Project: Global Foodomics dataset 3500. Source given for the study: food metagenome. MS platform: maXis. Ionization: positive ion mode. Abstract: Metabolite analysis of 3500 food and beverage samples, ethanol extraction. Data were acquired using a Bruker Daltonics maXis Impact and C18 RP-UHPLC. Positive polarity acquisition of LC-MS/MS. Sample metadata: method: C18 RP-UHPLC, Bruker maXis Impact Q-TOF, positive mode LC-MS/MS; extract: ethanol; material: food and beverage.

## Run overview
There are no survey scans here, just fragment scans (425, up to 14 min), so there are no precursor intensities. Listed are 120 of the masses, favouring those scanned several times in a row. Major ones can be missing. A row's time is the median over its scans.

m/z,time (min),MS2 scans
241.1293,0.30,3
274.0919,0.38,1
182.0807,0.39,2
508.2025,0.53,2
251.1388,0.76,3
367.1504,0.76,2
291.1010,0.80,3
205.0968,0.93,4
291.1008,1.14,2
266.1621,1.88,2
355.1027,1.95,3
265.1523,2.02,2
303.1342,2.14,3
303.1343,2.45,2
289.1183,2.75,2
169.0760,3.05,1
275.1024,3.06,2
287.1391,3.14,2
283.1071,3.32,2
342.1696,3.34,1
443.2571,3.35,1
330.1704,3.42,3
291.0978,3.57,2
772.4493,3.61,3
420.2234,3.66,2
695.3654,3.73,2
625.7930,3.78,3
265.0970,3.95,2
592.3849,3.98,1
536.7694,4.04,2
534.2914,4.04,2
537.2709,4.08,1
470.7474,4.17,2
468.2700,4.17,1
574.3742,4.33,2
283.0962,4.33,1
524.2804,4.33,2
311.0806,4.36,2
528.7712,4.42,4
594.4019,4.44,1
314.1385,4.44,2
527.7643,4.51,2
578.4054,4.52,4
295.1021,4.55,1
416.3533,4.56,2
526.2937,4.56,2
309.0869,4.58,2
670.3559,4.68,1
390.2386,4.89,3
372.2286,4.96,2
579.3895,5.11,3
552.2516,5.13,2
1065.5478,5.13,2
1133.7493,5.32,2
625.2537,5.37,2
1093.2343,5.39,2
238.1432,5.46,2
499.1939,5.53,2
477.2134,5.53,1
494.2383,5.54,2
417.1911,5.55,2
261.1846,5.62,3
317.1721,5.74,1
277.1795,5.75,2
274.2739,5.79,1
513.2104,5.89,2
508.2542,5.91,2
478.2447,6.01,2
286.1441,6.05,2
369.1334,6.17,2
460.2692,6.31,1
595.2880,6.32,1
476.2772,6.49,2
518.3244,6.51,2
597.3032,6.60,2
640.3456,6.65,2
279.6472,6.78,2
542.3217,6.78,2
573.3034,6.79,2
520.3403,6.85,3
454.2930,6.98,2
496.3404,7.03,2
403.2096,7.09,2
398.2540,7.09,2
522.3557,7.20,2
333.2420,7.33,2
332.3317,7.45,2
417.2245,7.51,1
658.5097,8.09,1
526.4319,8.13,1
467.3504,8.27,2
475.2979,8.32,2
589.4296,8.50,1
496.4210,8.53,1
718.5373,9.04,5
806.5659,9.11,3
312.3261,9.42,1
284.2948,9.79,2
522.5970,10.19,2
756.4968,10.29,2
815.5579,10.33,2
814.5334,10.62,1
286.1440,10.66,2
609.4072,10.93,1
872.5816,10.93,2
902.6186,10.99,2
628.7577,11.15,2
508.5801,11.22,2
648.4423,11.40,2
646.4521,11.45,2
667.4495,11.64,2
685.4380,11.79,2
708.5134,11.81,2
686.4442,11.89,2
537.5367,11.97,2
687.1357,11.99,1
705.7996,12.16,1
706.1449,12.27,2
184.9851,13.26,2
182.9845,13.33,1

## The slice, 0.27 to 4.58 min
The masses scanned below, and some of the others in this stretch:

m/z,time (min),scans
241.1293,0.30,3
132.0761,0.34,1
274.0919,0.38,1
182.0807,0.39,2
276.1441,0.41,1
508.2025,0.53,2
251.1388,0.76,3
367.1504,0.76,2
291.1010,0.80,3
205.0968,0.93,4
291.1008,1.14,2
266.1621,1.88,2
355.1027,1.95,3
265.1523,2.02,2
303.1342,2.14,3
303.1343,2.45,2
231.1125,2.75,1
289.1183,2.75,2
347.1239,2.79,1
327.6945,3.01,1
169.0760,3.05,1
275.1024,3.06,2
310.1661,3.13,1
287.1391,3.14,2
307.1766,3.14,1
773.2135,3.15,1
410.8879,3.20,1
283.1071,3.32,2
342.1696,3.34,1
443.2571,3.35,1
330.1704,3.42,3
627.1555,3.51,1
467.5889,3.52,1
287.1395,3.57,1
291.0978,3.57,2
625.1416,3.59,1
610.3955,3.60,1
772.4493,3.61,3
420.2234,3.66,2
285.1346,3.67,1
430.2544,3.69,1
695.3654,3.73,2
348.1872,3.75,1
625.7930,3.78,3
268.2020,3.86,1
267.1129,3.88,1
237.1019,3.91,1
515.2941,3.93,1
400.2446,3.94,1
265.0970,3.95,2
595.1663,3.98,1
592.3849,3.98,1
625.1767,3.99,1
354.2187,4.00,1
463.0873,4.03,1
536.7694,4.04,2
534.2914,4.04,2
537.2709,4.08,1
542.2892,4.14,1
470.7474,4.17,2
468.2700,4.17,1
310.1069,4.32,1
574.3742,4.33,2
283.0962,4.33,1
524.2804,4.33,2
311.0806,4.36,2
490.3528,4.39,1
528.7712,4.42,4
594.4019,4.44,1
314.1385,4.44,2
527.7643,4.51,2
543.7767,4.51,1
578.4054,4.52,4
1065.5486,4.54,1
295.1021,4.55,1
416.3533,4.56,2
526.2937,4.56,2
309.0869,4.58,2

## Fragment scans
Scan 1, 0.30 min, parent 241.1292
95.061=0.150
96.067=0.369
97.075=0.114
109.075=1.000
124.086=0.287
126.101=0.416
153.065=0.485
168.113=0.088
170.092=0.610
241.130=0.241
Anserine, C10H16N4O3, [M+H]+, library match (level 2). SMILES Cn1cncc1CC(N=C(O)CCN)C(=O)O Isomers are not excluded.
Peak assignments:
  241.130 precursor
  170.092 C7H12N3O2+ (C3H5NO lost)
  168.113 C8H14N3O+ (C2H3NO2 lost)
  153.065 C7H9N2O2+ (*C(Cc1cncn1C)C(=O)O)
  126.101 C6H12N3+
  124.086 C6H10N3+
  109.075 C6H9N2+
  95.061 C5H7N2+ (*Cc1cncn1C)

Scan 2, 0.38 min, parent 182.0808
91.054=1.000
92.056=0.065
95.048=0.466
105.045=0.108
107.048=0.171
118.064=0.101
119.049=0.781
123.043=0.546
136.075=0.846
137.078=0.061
[M+H]+, C9H11NO3, NC(Cc1ccc(O)cc1)C(=O)O, Tyrosine [level 2].
Peak assignments:
  136.075 C8H10NO+ tyrosine immonium
  123.043 C7H7O2+ (C2H5NO lost)
  119.049 C8H7O+ (CH5NO2 lost)
  118.064 C8H8N+ (CH2O2 + H2O lost)
  107.048 C7H7O+ hydroxybenzyl
  95.048 C6H7O+ (*c1ccc(O)cc1)
  91.054 C7H7+ benzyl/tropylium

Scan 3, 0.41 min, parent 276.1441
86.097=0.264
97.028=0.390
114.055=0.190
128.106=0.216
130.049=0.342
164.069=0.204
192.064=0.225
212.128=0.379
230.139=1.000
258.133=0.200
The ion is C12H22NO6+.
Peak assignments:
  258.133 C12H20NO5+ (H2O lost)
  230.139 C11H20NO4+ (CH2O2 lost)
  212.128 C11H18NO3+ (CH2O2 + H2O lost)
  192.064 C10H10NO3+
  164.069 C9H10NO2+
  130.049 C5H8NO3+
  128.106 C7H14NO+
  114.055 C5H8NO2+
  97.028 C5H5O2+
  86.097 C5H12N+

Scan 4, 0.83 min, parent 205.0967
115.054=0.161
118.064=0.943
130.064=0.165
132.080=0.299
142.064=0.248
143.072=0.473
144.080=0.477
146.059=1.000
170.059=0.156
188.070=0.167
C11H12N2O2, seen as [M+H]+. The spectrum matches Tryptophan, NC(Cc1c[nH]c2ccccc12)C(=O)O (MSI level 2).
Peak assignments:
  188.070 C11H10NO2+ (NH3 lost)
  170.059 C11H8NO+ (H2O + NH3 lost)
  146.059 C9H8NO+ (C2H5NO lost)
  144.080 C10H10N+ (CH3NO2 lost)
  143.072 C10H9N+•
  142.064 C10H8N+ (CH5NO2 lost)
  132.080 C9H10N+ (*Cc1c[nH]c2ccccc12)
  130.064 C9H8N+ indolylmethyl (quinolinium)
  118.064 C8H8N+ (*c1c[nH]c2ccccc12)
  115.054 C9H7+ (C2H6N2O2 lost)

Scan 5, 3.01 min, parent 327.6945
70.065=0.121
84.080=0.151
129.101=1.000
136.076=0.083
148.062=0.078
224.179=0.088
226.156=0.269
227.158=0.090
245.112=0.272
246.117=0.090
Small ions: 84.080 C5H10N+, 70.065 C4H8N+.

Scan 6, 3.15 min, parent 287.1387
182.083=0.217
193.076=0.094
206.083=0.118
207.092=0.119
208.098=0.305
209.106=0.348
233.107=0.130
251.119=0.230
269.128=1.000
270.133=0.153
Ion C16H19N2O3+, likely [M+H]+ of C16H18N2O3; structure open. Class: Harmala alkaloids.
Peak assignments:
  269.128 C16H17N2O2+ (H2O lost)
  233.107 C16H13N2+ (3 H2O lost)
  209.106 C14H13N2+ (C2H6O3 lost)
  208.098 C14H12N2+•
  207.092 C14H11N2+
  206.083 C14H10N2+•
  193.076 C13H9N2+
  182.083 C12H10N2+•
Ranked candidates for C16H18N2O3 [M+H]+:
  7% 5-(9H-pyrido[3,4-b]indol-1-yl)pentane-1,2,5-triol, OCC(O)CCC(O)c1nccc2c1[nH]c1ccccc12 (in silico)
  5% CC(C(O)CO)C(O)c1nccc2c1[nH]c1ccccc12 (in silico)
  3% OCC(O)C(O)CCc1nccc2c1[nH]c1ccccc12 (in silico)
  85% none of these

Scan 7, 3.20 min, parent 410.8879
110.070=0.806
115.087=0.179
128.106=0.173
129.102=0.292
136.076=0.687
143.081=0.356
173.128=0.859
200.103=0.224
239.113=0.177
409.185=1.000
Small ions: 143.081 C6H11N2O2+, 129.102 C6H13N2O+, 110.070 C5H8N3+.

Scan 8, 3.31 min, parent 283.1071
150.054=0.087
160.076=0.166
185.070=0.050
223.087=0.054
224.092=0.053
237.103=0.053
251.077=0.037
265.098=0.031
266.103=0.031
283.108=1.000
Tentative formulas, best first: C16H15N2O3+ 0.83. If right, neutral C16H14N2O3, [M+H]+. Under C16H15N2O3+: fragments: 223.087 C14H11N2O+, 185.070 C11H9N2O+, 160.076 C10H10NO+, 150.054 C8H8NO2+.

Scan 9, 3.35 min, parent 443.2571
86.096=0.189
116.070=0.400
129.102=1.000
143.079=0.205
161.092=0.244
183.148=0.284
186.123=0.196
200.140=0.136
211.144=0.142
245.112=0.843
Small ions: 161.092 C6H13N2O3+, 129.102 C6H13N2O+, 116.070 C5H10NO2+, 86.096 C5H12N+.

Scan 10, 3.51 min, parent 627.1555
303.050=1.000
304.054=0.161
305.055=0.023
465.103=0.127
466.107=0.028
The ion is C27H31O17+.
Peak assignments:
  465.103 C21H21O12+
  303.050 C15H11O7+
Ranked candidates:
  18% Delphinidin 3,5-diglucoside, OCC1OC(Oc2cc3c(OC4OC(CO)C(O)C(O)C4O)cc(O)cc3[o+]c2-c2cc(O)c(O)c(O)c2)C(O)C(O)C1O as [M]+
  8% q-Gal-glu, O=c1c(OC2OC(CO)C(O)C(O)C2O)c(-c2ccc(O)c(O)c2)oc2cc(OC3OC(CO)C(O)C(O)C3O)cc(O)c12 as [M+H]+
  74% none of these

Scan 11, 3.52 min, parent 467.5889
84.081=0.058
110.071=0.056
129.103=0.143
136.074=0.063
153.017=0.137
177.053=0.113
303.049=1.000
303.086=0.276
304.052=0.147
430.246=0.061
Small ions: 110.071 C5H8N3+, 84.081 C5H10N+.

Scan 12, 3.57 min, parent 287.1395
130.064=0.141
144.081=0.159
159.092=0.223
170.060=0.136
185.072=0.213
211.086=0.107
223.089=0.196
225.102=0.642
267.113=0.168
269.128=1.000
Ion C16H19N2O3+, likely [M+H]+ of C16H18N2O3; structure open.
Peak assignments:
  269.128 C16H17N2O2+ (H2O lost)
  225.102 C14H13N2O+ (C2H6O2 lost)
  211.086 C13H11N2O+ (C3H8O2 lost)
  170.060 C11H8NO+
  159.092 C10H11N2+
  144.081 C10H10N+
  130.064 C9H8N+

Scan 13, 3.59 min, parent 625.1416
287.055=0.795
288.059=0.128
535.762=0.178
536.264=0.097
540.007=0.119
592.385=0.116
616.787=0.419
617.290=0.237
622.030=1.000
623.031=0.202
Ion formula probably C27H29O17+. Some main peaks are unassigned, so the spectrum may be mixed.

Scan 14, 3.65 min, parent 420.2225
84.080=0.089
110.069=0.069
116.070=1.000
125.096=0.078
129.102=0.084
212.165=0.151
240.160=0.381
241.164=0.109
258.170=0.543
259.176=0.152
Ion C19H34NO9+, likely [M+H]+ of C19H33NO9; structure open.
Peak assignments:
  258.170 C13H24NO4+
  240.160 C13H22NO3+
  125.096 C8H13O+
  116.070 C5H10NO2+
  84.080 C5H10N+

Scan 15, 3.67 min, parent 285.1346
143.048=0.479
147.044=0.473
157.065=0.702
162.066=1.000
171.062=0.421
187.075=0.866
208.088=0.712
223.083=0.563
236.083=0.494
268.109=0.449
Probably not a sample metabolite as such: calcium adduct ion, CaC11H26O4Na+.

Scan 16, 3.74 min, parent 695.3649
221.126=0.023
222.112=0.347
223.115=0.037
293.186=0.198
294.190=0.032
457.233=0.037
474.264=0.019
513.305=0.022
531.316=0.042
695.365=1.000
Ion C37H51N4O9+, likely [M+H]+ of C37H50N4O9; structure open. Class: Phenols.
Peak assignments:
  695.365 precursor
  531.316 C28H43N4O6+
  474.264 C30H36NO4+
  457.233 C25H33N2O6+
  293.186 C16H25N2O3+
  222.112 C12H16NO3+
Ranked candidates for C37H50N4O9 [M+H]+:
  19% NCCCN(CCCCN(CCCNC(=O)CCc1ccc(O)c(O)c1)C(=O)CCc1ccc(O)c(O)c1)C(=O)CCc1ccc(O)c(O)c1
  19% O=C(CCc1ccc(O)c(O)c1)NCCCNCCCCN(CCCNC(=O)CCc1ccc(O)c(O)c1)C(=O)CCc1ccc(O)c(O)c1 (in silico)
  62% none of these

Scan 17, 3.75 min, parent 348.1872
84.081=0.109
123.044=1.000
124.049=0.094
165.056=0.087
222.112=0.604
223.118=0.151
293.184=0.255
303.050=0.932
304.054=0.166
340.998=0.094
Small ions: 123.044 C7H7O2+, 84.081 C5H10N+.

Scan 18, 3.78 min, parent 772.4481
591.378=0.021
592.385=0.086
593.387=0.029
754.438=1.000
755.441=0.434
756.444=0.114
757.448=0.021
Ion C39H66NO14+, likely [M+H]+ of C39H65NO14; structure open.

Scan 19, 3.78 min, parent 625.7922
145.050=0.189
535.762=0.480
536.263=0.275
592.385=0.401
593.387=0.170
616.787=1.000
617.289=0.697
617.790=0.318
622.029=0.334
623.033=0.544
Not annotated.

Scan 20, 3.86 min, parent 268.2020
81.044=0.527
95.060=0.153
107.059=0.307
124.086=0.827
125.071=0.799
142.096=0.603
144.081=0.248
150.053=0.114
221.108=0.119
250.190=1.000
Losses from the precursor: H2O to 250.190. Tentative formulas, best first: C14H26N3O2+ 0.91. If right, neutral C14H25N3O2, [M+H]+. Under C14H26N3O2+: peaks explained: 250.190 C14H24N3O+, 142.096 C6H12N3O+, 125.071 C6H9N2O+, 124.086 C6H10N3+, 107.059 C6H7N2+, 95.060 C5H7N2+, 81.044 C4H5N2+.

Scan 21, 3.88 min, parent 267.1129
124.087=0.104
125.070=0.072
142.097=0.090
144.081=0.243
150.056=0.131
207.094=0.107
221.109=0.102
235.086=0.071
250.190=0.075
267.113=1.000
Ion formula probably C16H15N2O2+. This ion alone may not settle the call.

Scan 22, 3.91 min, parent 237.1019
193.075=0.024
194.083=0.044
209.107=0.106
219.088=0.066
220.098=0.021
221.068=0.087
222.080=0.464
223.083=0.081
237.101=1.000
Ion formula probably C15H13N2O+. The call may need more than this one scan.

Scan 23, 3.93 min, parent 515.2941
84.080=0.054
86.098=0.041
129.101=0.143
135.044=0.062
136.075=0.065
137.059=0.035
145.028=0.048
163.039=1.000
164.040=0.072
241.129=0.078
Small ions: 136.075 C8H10NO+, 84.080 C5H10N+.

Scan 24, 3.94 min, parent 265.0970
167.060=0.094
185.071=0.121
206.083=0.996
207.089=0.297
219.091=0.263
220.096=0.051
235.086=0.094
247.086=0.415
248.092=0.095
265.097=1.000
Likely Perlolyrine, OCc1ccc(-c2nccc3c2[nH]c2ccccc23)o1 (C16H12N2O2, [M+H]+).
Peak assignments:
  265.097 precursor
  247.086 C16H11N2O+ (H2O lost)
  235.086 C15H11N2O+ (CH2O lost)
  219.091 C15H11N2+ (CH2O2 lost)
  206.083 C14H10N2+•
  185.071 C11H9N2O+ (C5H4O lost)
  167.060 C11H7N2+ (*c1nccc2c1[nH]c1ccccc12)
Ranked candidates for C16H12N2O2 [M+H]+:
  74% Perlolyrine, OCc1ccc(-c2nccc3c2[nH]c2ccccc23)o1
  26% none of these

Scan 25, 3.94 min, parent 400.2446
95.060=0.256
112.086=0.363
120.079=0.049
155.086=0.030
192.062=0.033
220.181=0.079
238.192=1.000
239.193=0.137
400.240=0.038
Ion C19H34N3O6+, likely [M+H]+ of C19H33N3O6; structure open.
Peak assignments:
  400.240 precursor
  112.086 C5H10N3+
  95.060 C5H7N2+
Ranked candidates for C19H33N3O6 [M+H]+:
  18% CCCCCCCC(=O)NCCc1cncn1C1OC(CO)C(O)C(O)C1O (in silico)
  82% none of these

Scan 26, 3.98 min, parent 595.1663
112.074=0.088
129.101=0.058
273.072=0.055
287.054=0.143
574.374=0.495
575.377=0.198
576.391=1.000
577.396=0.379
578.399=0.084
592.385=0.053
Ion formula probably C27H31O15+. Some main peaks are unassigned, so the spectrum may be mixed.

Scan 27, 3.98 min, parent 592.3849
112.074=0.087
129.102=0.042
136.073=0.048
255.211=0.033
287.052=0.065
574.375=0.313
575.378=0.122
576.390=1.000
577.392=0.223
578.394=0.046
Ion formula probably C33H54NO8+. The call may need more than this one scan.

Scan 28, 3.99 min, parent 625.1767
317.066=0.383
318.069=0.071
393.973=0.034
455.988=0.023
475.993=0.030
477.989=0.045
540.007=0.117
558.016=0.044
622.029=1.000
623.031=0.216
The ion is C28H33O16+. Some main peaks are unassigned, so the spectrum may be mixed.

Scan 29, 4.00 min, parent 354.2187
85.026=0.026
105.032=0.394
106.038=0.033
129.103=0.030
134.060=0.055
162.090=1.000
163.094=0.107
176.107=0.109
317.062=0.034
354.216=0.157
Likely N-[4-(3-benzamidopropylamino)butyl]benzamide, O=C(NCCCCNCCCNC(=O)c1ccccc1)c1ccccc1 (C21H27N3O2, [M+H]+).
Peak assignments:
  354.216 precursor
  162.090 C10H12NO+ (*CCCNC(=O)c1ccccc1)
  134.060 C8H8NO+ (*CNC(=O)c1ccccc1)
Ranked candidates for C21H27N3O2 [M+H]+:
  72% N-[4-(3-benzamidopropylamino)butyl]benzamide, O=C(NCCCCNCCCNC(=O)c1ccccc1)c1ccccc1
  28% none of these

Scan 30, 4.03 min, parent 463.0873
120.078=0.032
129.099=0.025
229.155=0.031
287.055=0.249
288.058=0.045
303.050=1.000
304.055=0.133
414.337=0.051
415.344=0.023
Ion C21H19O12+, likely [M+H]+ of C21H18O12; structure open.
Peak assignments:
  303.050 C15H11O7+

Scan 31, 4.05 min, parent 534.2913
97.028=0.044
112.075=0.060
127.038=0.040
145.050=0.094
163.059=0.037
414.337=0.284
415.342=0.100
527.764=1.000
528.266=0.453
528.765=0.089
Ion formula probably C25H44NO11+. Some main peaks are unassigned, so the spectrum may be mixed.

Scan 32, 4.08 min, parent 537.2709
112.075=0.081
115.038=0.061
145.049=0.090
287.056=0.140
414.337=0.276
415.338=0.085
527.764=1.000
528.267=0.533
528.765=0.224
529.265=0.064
Small ions: 112.075 C6H10NO+.

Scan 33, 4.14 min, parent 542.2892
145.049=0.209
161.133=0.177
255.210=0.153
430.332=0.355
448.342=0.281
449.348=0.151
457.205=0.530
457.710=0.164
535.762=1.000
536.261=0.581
Small ions: 161.133 C12H17+, 145.049 C6H9O4+.

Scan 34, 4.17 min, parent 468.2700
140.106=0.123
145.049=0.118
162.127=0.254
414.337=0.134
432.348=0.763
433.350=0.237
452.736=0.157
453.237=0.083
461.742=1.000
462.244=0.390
Small ions: 162.127 C11H16N+.

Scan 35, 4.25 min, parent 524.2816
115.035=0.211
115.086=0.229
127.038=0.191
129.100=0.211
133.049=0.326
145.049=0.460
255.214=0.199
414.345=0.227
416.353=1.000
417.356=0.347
Small ions: 145.049 C6H9O4+, 115.086 C5H11N2O+.

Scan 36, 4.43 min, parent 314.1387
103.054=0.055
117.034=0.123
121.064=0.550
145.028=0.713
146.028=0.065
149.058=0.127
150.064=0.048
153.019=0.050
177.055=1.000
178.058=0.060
Neutral formula C18H19NO4 ([M+H]+); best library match feruloyltyramine, SMILES COc1cc(C=CC(=O)NCCc2ccc(O)cc2)ccc1O.
Peak assignments:
  177.055 C10H9O3+ feruloyl acylium
  145.028 C9H5O2+
  121.064 C8H9O+ (*CCc1ccc(O)cc1)
  117.034 C8H5O+
  103.054 C8H7+

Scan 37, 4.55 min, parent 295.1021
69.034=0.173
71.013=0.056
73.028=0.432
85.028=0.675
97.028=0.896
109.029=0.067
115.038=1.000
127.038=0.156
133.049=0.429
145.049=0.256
The ion is C11H19O9+.
Peak assignments:
  145.049 C6H9O4+
  133.049 C5H9O4+
  127.038 C6H7O3+
  115.038 C5H7O3+
  97.028 C5H5O2+
  85.028 C4H5O2+
  73.028 C3H5O2+
  71.013 C3H3O2+
  69.034 C4H5O+

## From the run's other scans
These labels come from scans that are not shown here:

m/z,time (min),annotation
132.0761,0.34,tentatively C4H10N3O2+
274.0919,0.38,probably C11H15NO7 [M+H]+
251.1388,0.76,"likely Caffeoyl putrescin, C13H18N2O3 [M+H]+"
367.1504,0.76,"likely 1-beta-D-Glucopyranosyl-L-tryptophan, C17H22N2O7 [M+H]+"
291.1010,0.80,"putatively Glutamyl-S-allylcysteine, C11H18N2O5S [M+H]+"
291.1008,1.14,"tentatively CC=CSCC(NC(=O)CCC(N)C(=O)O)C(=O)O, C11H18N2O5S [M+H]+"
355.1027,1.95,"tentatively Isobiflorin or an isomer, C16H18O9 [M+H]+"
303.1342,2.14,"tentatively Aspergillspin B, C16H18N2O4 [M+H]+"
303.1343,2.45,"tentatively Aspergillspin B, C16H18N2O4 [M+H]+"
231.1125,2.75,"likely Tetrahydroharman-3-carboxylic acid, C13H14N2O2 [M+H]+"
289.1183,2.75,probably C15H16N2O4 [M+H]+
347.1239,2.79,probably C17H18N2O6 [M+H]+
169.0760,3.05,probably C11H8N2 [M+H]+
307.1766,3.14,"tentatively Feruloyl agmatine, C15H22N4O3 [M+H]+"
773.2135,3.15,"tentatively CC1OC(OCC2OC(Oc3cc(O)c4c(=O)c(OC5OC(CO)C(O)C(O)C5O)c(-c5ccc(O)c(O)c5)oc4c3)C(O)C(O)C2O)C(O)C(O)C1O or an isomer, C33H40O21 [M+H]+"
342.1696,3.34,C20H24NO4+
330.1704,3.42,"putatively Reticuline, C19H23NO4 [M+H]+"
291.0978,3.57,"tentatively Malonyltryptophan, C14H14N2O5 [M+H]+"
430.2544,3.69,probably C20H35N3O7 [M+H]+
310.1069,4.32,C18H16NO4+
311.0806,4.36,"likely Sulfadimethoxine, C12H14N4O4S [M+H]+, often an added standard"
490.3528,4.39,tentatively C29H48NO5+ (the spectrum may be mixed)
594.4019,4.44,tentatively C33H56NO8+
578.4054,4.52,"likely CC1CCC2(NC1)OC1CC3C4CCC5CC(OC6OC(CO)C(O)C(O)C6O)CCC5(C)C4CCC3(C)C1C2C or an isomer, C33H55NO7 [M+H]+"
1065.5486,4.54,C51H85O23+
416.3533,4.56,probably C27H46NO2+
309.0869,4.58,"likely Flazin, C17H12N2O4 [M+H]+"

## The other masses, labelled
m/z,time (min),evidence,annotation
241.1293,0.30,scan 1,"putatively Anserine, C10H16N4O3 [M+H]+"
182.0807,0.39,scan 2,"putatively Tyrosine, C9H11NO3 [M+H]+"
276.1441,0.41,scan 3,C12H22NO6+
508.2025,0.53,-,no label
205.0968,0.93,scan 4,"putatively Tryptophan, C11H12N2O2 [M+H]+"
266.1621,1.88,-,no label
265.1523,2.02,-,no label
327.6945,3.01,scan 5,no label
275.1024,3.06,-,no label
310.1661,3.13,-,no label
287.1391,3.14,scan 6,probably C16H18N2O3 [M+H]+
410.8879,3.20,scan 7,no label
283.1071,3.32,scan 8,no label
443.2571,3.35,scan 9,no label
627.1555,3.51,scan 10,C27H31O17+
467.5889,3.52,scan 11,no label
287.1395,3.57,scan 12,probably C16H18N2O3 [M+H]+
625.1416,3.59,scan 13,tentatively C27H29O17+ (the spectrum may be mixed)
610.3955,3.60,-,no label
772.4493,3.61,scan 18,probably C39H65NO14 [M+H]+
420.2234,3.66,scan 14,probably C19H33NO9 [M+H]+
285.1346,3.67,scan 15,probably a calcium adduct ion
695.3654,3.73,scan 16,probably C37H50N4O9 [M+H]+
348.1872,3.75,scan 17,no label
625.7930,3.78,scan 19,no label
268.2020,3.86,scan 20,no label
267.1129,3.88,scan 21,tentatively C16H15N2O2+
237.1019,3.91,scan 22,tentatively C15H13N2O+
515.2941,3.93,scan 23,no label
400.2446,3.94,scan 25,probably C19H33N3O6 [M+H]+
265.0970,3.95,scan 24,"likely Perlolyrine, C16H12N2O2 [M+H]+"
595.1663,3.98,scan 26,tentatively C27H31O15+ (the spectrum may be mixed)
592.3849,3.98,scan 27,tentatively C33H54NO8+
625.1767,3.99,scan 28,probably C28H33O16+ (the spectrum may be mixed)
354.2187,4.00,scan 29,"likely N-[4-(3-benzamidopropylamino)butyl]benzamide, C21H27N3O2 [M+H]+"
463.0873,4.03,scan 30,probably C21H18O12 [M+H]+
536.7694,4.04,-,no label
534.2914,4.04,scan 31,tentatively C25H44NO11+ (the spectrum may be mixed)
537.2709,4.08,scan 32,no label
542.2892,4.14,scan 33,no label
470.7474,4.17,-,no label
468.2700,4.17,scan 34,no label
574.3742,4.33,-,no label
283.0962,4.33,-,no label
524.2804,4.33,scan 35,no label
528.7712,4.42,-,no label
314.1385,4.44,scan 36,"putatively feruloyltyramine, C18H19NO4 [M+H]+"
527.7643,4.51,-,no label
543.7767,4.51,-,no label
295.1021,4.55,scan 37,C11H19O9+
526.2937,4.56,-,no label